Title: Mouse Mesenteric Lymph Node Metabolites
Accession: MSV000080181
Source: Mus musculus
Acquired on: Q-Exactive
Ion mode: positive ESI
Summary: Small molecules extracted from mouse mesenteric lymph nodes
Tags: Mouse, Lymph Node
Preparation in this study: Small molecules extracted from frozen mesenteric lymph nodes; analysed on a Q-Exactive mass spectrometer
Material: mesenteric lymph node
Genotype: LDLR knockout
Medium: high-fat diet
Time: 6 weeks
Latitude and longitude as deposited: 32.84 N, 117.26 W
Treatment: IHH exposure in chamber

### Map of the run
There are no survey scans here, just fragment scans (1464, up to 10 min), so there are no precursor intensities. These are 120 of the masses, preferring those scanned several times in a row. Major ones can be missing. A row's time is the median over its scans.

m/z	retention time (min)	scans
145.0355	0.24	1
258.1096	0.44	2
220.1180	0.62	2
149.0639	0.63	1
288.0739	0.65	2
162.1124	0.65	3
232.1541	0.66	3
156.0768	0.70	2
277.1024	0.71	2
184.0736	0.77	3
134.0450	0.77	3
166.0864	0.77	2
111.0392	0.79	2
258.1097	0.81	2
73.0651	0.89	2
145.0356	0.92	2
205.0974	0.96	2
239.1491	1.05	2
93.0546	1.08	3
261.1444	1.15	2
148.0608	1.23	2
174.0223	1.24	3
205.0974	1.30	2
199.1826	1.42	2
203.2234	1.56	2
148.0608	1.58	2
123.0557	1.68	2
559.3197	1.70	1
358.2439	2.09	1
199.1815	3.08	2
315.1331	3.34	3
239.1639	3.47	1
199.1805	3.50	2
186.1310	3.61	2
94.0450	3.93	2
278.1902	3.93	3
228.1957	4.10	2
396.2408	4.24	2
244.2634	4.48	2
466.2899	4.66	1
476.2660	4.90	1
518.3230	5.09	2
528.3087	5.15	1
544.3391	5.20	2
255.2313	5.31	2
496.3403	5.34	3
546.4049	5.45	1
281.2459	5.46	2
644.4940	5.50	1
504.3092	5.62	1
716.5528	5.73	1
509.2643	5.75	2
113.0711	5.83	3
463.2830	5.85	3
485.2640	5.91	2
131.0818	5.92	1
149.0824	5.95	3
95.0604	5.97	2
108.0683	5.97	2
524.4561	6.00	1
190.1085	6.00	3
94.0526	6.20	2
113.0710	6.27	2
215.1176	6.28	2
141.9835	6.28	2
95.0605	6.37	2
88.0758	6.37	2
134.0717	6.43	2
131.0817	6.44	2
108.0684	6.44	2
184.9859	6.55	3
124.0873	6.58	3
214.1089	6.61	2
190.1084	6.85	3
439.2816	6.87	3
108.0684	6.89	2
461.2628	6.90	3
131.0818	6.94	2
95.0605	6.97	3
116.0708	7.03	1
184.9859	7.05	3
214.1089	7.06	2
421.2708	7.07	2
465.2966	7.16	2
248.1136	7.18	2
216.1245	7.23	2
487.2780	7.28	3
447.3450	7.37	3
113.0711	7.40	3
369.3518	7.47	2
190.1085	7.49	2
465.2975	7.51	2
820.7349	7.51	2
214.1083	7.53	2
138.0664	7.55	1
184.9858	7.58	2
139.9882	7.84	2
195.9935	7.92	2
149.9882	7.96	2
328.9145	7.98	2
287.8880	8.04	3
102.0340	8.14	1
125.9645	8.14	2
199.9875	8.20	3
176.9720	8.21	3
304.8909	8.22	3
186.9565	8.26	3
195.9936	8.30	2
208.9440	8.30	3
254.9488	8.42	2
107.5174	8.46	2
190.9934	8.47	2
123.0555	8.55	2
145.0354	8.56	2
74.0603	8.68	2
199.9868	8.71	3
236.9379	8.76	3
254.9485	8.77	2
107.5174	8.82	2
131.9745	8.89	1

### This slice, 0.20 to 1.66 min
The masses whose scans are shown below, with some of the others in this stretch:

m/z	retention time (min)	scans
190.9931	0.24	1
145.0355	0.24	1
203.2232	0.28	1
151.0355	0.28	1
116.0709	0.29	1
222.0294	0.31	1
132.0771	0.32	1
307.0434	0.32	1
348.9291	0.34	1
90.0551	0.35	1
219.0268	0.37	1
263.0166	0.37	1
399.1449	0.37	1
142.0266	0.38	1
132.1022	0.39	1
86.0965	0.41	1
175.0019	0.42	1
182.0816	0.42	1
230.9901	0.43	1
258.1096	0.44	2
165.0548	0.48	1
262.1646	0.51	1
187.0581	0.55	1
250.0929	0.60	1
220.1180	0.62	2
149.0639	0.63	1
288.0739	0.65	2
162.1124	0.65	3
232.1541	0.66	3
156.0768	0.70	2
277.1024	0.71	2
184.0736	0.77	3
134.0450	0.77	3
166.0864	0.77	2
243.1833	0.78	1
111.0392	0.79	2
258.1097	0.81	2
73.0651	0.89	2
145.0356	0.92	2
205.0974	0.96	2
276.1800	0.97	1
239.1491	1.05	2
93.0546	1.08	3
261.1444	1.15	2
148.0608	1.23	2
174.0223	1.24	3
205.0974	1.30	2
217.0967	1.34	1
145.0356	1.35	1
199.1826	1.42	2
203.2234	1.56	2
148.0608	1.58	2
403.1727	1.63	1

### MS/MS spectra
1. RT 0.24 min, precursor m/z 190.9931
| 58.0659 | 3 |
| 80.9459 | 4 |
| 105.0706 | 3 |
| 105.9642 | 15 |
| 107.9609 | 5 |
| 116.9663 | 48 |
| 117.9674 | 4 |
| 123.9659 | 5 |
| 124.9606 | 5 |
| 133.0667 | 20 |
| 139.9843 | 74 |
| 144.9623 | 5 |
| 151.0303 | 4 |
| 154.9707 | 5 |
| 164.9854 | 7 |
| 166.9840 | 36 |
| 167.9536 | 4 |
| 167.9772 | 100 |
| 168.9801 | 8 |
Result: Likely inorganic or metal-containing ion. Estimated probability 0.80.

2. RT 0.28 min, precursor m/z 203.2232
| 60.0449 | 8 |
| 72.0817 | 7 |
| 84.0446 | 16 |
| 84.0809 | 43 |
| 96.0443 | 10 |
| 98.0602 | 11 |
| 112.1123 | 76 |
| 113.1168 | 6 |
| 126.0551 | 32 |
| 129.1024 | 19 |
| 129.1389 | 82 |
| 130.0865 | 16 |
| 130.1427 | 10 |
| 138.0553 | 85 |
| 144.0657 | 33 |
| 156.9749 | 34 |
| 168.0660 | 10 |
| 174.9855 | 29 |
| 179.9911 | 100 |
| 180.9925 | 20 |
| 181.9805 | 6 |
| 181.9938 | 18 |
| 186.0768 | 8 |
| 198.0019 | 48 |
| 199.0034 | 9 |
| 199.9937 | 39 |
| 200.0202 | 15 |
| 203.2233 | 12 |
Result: Composition C10H27N4+; not identified further. Much of the strong signal is not assigned to this ion.

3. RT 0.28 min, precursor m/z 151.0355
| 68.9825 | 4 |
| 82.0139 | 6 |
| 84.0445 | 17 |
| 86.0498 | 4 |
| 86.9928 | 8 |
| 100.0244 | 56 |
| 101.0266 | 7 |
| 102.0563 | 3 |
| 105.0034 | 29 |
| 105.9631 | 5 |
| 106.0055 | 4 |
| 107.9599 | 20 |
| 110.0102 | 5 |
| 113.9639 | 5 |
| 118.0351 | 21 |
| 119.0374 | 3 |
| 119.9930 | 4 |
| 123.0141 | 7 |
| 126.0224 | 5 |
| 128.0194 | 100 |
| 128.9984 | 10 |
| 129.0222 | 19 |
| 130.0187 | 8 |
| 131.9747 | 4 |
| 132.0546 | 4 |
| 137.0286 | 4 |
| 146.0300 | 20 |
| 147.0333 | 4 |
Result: Likely magnesium adduct ion: MgC5H7N2O2+. Estimated probability 0.79.

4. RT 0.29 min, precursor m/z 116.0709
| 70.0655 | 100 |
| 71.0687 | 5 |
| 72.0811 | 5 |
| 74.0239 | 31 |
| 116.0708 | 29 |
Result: [M+H]+ of C5H9NO2, probably Proline, O=C(O)C1CCCN1. Estimated probability 0.78. Class: Carboxylic acids and derivatives.
Peak formulas, by exact mass: 70.0655 C4H8N+ pyrrolinium (proline/pyrrolidine immonium); 72.0811 C4H10N+; 74.0239 C2H4NO2+; 116.0708 precursor
Ranked candidates for C5H9NO2 [M+H]+: 78% Proline, O=C(O)C1CCCN1; 22% other

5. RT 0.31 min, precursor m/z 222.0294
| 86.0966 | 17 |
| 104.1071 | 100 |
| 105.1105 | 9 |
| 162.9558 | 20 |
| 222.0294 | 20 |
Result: [M+K]+ of C5H14NO4P, probably Phosphocholine, C[N+](C)(C)CCOP(=O)([O-])O. This scan alone may not settle the call. Estimated probability 0.76.
Peak formulas, by exact mass: 86.0966 C5H12N+; 104.1071 C5H14NO+ choline; 162.9558 C2H5KO4P+; 222.0294 precursor
Ranked candidates for C5H14NO4P [M+K]+: 76% Phosphocholine, C[N+](C)(C)CCOP(=O)([O-])O; 24% other

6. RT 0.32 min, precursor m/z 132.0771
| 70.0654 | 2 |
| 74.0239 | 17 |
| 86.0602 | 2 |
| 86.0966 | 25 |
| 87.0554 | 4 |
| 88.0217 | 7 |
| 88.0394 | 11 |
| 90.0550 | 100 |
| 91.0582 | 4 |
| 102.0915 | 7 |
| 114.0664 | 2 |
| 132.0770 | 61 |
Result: [M+H]+ of C4H9N3O2, probably Creatine, CN(CC(=O)O)C(=N)N. Estimated probability 0.88. Class: Carboxylic acids and derivatives.
Peak formulas, by exact mass: 74.0239 C2H4NO2+; 88.0394 C3H6NO2+; 90.0550 C3H8NO2+; 132.0770 precursor
Ranked candidates for C4H9N3O2 [M+H]+: 88% Creatine, CN(CC(=O)O)C(=N)N; 12% other

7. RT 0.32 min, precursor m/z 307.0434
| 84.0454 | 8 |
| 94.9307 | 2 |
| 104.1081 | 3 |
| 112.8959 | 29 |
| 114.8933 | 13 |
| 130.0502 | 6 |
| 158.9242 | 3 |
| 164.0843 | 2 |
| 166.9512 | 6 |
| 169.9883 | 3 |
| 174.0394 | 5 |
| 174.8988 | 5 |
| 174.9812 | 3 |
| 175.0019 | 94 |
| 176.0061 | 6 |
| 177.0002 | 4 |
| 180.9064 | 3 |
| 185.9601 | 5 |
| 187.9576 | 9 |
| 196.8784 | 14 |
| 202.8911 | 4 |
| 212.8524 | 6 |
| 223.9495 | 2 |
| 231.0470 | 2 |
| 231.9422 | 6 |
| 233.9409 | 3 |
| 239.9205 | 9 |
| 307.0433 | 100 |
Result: Mass differences fit C5H8O4 to 175.0019. Low-mass fragments fit 130.0502 C5H8NO3+, 84.0454 C4H6NO+.

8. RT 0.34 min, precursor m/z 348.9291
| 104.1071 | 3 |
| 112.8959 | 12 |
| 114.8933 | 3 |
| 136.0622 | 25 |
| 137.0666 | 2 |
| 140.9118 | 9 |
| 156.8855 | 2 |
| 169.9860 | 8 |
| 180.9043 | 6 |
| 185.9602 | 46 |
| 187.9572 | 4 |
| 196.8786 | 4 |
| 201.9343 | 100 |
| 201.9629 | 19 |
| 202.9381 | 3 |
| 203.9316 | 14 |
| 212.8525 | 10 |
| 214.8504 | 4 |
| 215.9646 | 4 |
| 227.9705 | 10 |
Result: Likely inorganic or metal-containing ion. Estimated probability 0.80.

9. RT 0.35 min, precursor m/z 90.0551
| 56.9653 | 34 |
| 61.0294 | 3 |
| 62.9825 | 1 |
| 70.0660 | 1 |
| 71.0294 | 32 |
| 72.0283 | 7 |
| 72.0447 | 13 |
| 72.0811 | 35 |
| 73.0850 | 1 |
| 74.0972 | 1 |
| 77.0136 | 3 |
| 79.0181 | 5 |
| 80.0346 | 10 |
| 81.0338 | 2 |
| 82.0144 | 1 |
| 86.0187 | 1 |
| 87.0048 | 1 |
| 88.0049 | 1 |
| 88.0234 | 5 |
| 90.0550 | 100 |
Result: Ion C3H8NO2+, likely [M+H]+ of C3H7NO2; structure open.

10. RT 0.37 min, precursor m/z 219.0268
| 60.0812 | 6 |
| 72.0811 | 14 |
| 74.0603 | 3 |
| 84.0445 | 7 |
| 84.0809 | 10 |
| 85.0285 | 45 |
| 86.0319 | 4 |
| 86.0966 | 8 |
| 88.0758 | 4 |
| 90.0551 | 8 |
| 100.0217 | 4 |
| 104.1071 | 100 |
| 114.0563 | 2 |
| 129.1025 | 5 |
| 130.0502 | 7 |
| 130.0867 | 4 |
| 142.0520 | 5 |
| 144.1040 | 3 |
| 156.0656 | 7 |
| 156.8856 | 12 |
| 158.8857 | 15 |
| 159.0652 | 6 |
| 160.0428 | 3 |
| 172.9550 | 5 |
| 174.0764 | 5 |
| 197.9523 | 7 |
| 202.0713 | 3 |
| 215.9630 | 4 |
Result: Low-mass fragments fit 130.0502 C5H8NO3+, 90.0551 C3H8NO2+, 85.0285 C4H5O2+, 84.0445 C4H6NO+.

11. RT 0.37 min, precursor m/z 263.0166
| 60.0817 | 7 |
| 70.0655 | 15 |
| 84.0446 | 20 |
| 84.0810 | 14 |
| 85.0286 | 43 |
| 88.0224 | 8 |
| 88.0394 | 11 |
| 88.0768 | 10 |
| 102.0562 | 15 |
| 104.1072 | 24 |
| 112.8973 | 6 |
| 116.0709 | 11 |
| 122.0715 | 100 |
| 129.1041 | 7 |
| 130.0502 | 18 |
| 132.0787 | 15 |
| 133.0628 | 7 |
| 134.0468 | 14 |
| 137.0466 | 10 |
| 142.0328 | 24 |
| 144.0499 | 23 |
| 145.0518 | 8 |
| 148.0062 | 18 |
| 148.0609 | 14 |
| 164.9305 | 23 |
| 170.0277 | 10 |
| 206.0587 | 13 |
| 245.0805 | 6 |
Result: Low-mass fragments fit 130.0502 C5H8NO3+, 88.0394 C3H6NO2+, 85.0286 C4H5O2+, 84.0446 C4H6NO+, 60.0817 C3H10N+.

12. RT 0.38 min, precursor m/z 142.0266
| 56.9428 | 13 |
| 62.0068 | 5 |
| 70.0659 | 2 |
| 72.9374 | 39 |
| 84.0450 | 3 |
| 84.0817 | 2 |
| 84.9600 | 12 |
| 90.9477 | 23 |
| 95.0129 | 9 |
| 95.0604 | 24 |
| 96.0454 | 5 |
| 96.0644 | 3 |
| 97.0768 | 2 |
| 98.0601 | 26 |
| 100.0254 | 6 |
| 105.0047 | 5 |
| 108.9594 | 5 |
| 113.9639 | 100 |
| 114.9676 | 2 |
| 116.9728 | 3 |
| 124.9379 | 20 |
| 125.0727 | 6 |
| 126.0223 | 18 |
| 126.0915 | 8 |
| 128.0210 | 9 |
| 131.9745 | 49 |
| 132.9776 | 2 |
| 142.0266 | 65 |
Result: Low-mass fragments fit 95.0129 C5H3O2+.

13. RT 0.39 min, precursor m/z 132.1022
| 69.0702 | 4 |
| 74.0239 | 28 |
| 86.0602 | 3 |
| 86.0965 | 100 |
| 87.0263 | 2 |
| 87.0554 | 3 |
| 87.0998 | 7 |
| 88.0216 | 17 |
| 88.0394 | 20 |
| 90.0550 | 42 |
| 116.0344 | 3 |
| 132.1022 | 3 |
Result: [M+H]+ of C6H13NO2; a weak lead is Leucine, CC(C)CC(N)C(=O)O or something close to it. Estimated probability 0.63. Class: Carboxylic acids and derivatives.
Peak formulas, by exact mass: 74.0239 C2H4NO2+; 86.0965 C5H12N+; 88.0394 C3H6NO2+; 90.0550 C3H8NO2+; 132.1022 precursor

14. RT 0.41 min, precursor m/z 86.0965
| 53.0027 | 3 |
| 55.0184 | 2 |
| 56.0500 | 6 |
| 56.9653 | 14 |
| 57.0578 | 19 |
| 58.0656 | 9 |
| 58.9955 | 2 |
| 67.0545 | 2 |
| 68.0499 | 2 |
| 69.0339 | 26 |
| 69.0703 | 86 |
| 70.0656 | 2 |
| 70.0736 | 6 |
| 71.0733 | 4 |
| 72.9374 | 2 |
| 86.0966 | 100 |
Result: Ion C5H12N+, likely [M+H]+ of C5H11N; structure open. Estimated probability 0.79.
Peak formulas, by exact mass: 56.0500 C3H6N+; 58.0656 C3H8N+; 69.0703 C5H9+; 86.0966 precursor
Ranked candidates for C5H11N [M+H]+: 5% pentan-2-imine, CCCC(C)=N; 5% Piperidine, C1CCNCC1; 3% 2-methylbutan-1-imine, CCC(C)C=N; 87% other

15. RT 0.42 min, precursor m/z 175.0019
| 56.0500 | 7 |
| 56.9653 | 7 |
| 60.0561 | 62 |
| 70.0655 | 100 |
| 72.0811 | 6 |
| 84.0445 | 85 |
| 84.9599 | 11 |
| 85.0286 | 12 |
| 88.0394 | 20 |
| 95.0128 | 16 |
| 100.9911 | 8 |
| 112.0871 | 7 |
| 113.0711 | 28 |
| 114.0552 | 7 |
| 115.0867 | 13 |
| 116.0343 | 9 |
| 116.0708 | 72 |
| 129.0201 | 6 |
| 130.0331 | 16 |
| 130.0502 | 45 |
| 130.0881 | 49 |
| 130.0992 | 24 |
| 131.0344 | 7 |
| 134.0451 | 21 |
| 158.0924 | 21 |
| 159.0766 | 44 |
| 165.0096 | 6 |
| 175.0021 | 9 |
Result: Low-mass fragments fit 95.0128 C5H3O2+.

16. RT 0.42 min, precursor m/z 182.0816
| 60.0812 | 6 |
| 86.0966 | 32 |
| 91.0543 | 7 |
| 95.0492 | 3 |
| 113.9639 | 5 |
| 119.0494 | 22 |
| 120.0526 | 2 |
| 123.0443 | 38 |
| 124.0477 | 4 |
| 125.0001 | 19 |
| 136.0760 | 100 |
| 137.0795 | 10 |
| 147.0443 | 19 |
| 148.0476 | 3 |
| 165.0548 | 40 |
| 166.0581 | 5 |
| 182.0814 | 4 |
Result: C9H11NO3, seen as [M+H]+. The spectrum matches Tyrosine, NC(Cc1ccc(O)cc1)C(=O)O (MSI level 2). Class: Organic acids and derivatives / Carboxylic acids and derivatives.
Peak formulas, by exact mass: 91.0543 C7H7+; 95.0492 C6H7O+; 119.0494 C8H7O+; 123.0443 C7H7O2+; 136.0760 C8H10NO+; 147.0443 C9H7O2+; 165.0548 C9H9O3+; 182.0814 precursor

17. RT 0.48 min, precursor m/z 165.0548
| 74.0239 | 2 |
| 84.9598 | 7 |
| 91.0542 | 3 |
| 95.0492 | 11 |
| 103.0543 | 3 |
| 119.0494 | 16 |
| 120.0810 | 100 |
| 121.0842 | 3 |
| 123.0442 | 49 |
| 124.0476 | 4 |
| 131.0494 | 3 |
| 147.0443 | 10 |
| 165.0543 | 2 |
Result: Elutes with scan 16, and the two masses fit one molecule, C9H11NO3, as [M+H]+ there and [M+H-NH3]+ here. Going by this scan only: Mass differences fit C2H2O to 123.0442, CH2O2 to 119.0494.

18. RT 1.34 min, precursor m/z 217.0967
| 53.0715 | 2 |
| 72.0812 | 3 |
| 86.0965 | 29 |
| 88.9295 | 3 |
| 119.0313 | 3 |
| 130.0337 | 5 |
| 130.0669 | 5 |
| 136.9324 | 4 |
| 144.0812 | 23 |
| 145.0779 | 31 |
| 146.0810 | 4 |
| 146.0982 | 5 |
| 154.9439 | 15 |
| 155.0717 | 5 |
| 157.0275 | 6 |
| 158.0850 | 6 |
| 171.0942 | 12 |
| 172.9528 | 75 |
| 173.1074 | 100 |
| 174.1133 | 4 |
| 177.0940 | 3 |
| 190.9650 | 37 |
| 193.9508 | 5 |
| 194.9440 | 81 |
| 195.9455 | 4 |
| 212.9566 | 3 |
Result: Composition C12H13N2O2+; not identified further. Much of the strong signal is not assigned to this ion.

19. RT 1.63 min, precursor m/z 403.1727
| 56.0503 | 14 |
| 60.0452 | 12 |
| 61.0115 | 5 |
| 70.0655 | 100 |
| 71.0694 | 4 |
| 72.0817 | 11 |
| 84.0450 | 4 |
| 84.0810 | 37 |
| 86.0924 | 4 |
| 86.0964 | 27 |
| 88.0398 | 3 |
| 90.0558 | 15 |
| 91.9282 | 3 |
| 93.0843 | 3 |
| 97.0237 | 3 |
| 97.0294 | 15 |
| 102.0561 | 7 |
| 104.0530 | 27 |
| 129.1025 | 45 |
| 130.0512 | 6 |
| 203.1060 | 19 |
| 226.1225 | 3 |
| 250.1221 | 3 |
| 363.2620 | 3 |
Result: Formula candidates: C18H31N2O4S2+ 0.21. Low-mass fragments fit 102.0561 C4H8NO2+, 97.0294 C5H5O2+, 90.0558 C3H8NO2+, 86.0964 C5H12N+, 84.0810 C5H10N+, 72.0817 C4H10N+, 70.0655 C4H8N+, 60.0452 C2H6NO+, 56.0503 C3H6N+.

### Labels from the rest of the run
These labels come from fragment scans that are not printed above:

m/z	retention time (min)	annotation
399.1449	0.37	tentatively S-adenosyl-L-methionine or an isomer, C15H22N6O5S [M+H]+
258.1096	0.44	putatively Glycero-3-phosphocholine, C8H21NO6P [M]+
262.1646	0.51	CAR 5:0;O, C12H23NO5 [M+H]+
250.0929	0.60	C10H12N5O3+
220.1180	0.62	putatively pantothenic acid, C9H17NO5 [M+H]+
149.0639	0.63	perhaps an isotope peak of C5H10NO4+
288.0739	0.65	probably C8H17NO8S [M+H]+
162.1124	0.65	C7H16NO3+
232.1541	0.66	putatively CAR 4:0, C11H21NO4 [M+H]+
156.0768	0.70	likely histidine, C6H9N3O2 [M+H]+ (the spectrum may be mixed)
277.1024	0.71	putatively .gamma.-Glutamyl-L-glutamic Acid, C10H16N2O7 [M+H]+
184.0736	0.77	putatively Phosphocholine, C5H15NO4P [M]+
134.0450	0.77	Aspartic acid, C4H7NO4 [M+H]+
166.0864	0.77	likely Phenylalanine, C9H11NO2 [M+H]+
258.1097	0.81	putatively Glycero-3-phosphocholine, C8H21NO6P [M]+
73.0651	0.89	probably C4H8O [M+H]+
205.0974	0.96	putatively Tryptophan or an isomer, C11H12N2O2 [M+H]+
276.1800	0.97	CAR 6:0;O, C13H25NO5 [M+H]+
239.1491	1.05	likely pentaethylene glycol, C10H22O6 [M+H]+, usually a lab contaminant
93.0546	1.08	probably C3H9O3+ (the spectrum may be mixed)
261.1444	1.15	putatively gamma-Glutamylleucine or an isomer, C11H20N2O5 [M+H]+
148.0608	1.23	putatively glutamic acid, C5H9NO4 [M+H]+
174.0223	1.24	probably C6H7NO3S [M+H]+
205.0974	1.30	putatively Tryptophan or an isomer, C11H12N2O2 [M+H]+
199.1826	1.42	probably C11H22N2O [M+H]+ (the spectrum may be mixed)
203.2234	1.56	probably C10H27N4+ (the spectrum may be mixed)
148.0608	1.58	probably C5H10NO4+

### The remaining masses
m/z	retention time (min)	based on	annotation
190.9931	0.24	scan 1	probably an inorganic or metal-containing ion
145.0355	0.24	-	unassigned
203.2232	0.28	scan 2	probably C10H27N4+ (the spectrum may be mixed)
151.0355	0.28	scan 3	probably a magnesium adduct ion
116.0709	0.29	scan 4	likely Proline, C5H9NO2 [M+H]+
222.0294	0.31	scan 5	likely Phosphocholine, C5H14NO4P [M+K]+
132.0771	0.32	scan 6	likely Creatine, C4H9N3O2 [M+H]+
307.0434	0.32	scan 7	unassigned
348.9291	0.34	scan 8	probably an inorganic or metal-containing ion
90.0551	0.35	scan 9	probably C3H7NO2 [M+H]+
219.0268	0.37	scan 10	unassigned
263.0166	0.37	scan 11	unassigned
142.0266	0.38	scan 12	unassigned
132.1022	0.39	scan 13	tentatively Leucine or an isomer, C6H13NO2 [M+H]+
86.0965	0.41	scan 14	probably C5H11N [M+H]+
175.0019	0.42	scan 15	unassigned
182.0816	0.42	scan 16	putatively Tyrosine, C9H11NO3 [M+H]+
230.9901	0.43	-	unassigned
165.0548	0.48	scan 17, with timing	probably [M+H-NH3]+ of the molecule that gives 182.0816 (putatively Tyrosine)
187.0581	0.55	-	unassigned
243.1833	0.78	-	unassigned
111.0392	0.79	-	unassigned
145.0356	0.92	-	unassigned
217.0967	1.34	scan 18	probably C12H13N2O2+ (the spectrum may be mixed)
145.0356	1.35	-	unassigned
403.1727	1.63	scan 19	unassigned

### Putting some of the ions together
- At 0.42 min, 2 masses probably come from one molecule, putatively Tyrosine (C9H11NO3): 182.0816 [M+H]+ and 165.0548 [M+H-NH3]+.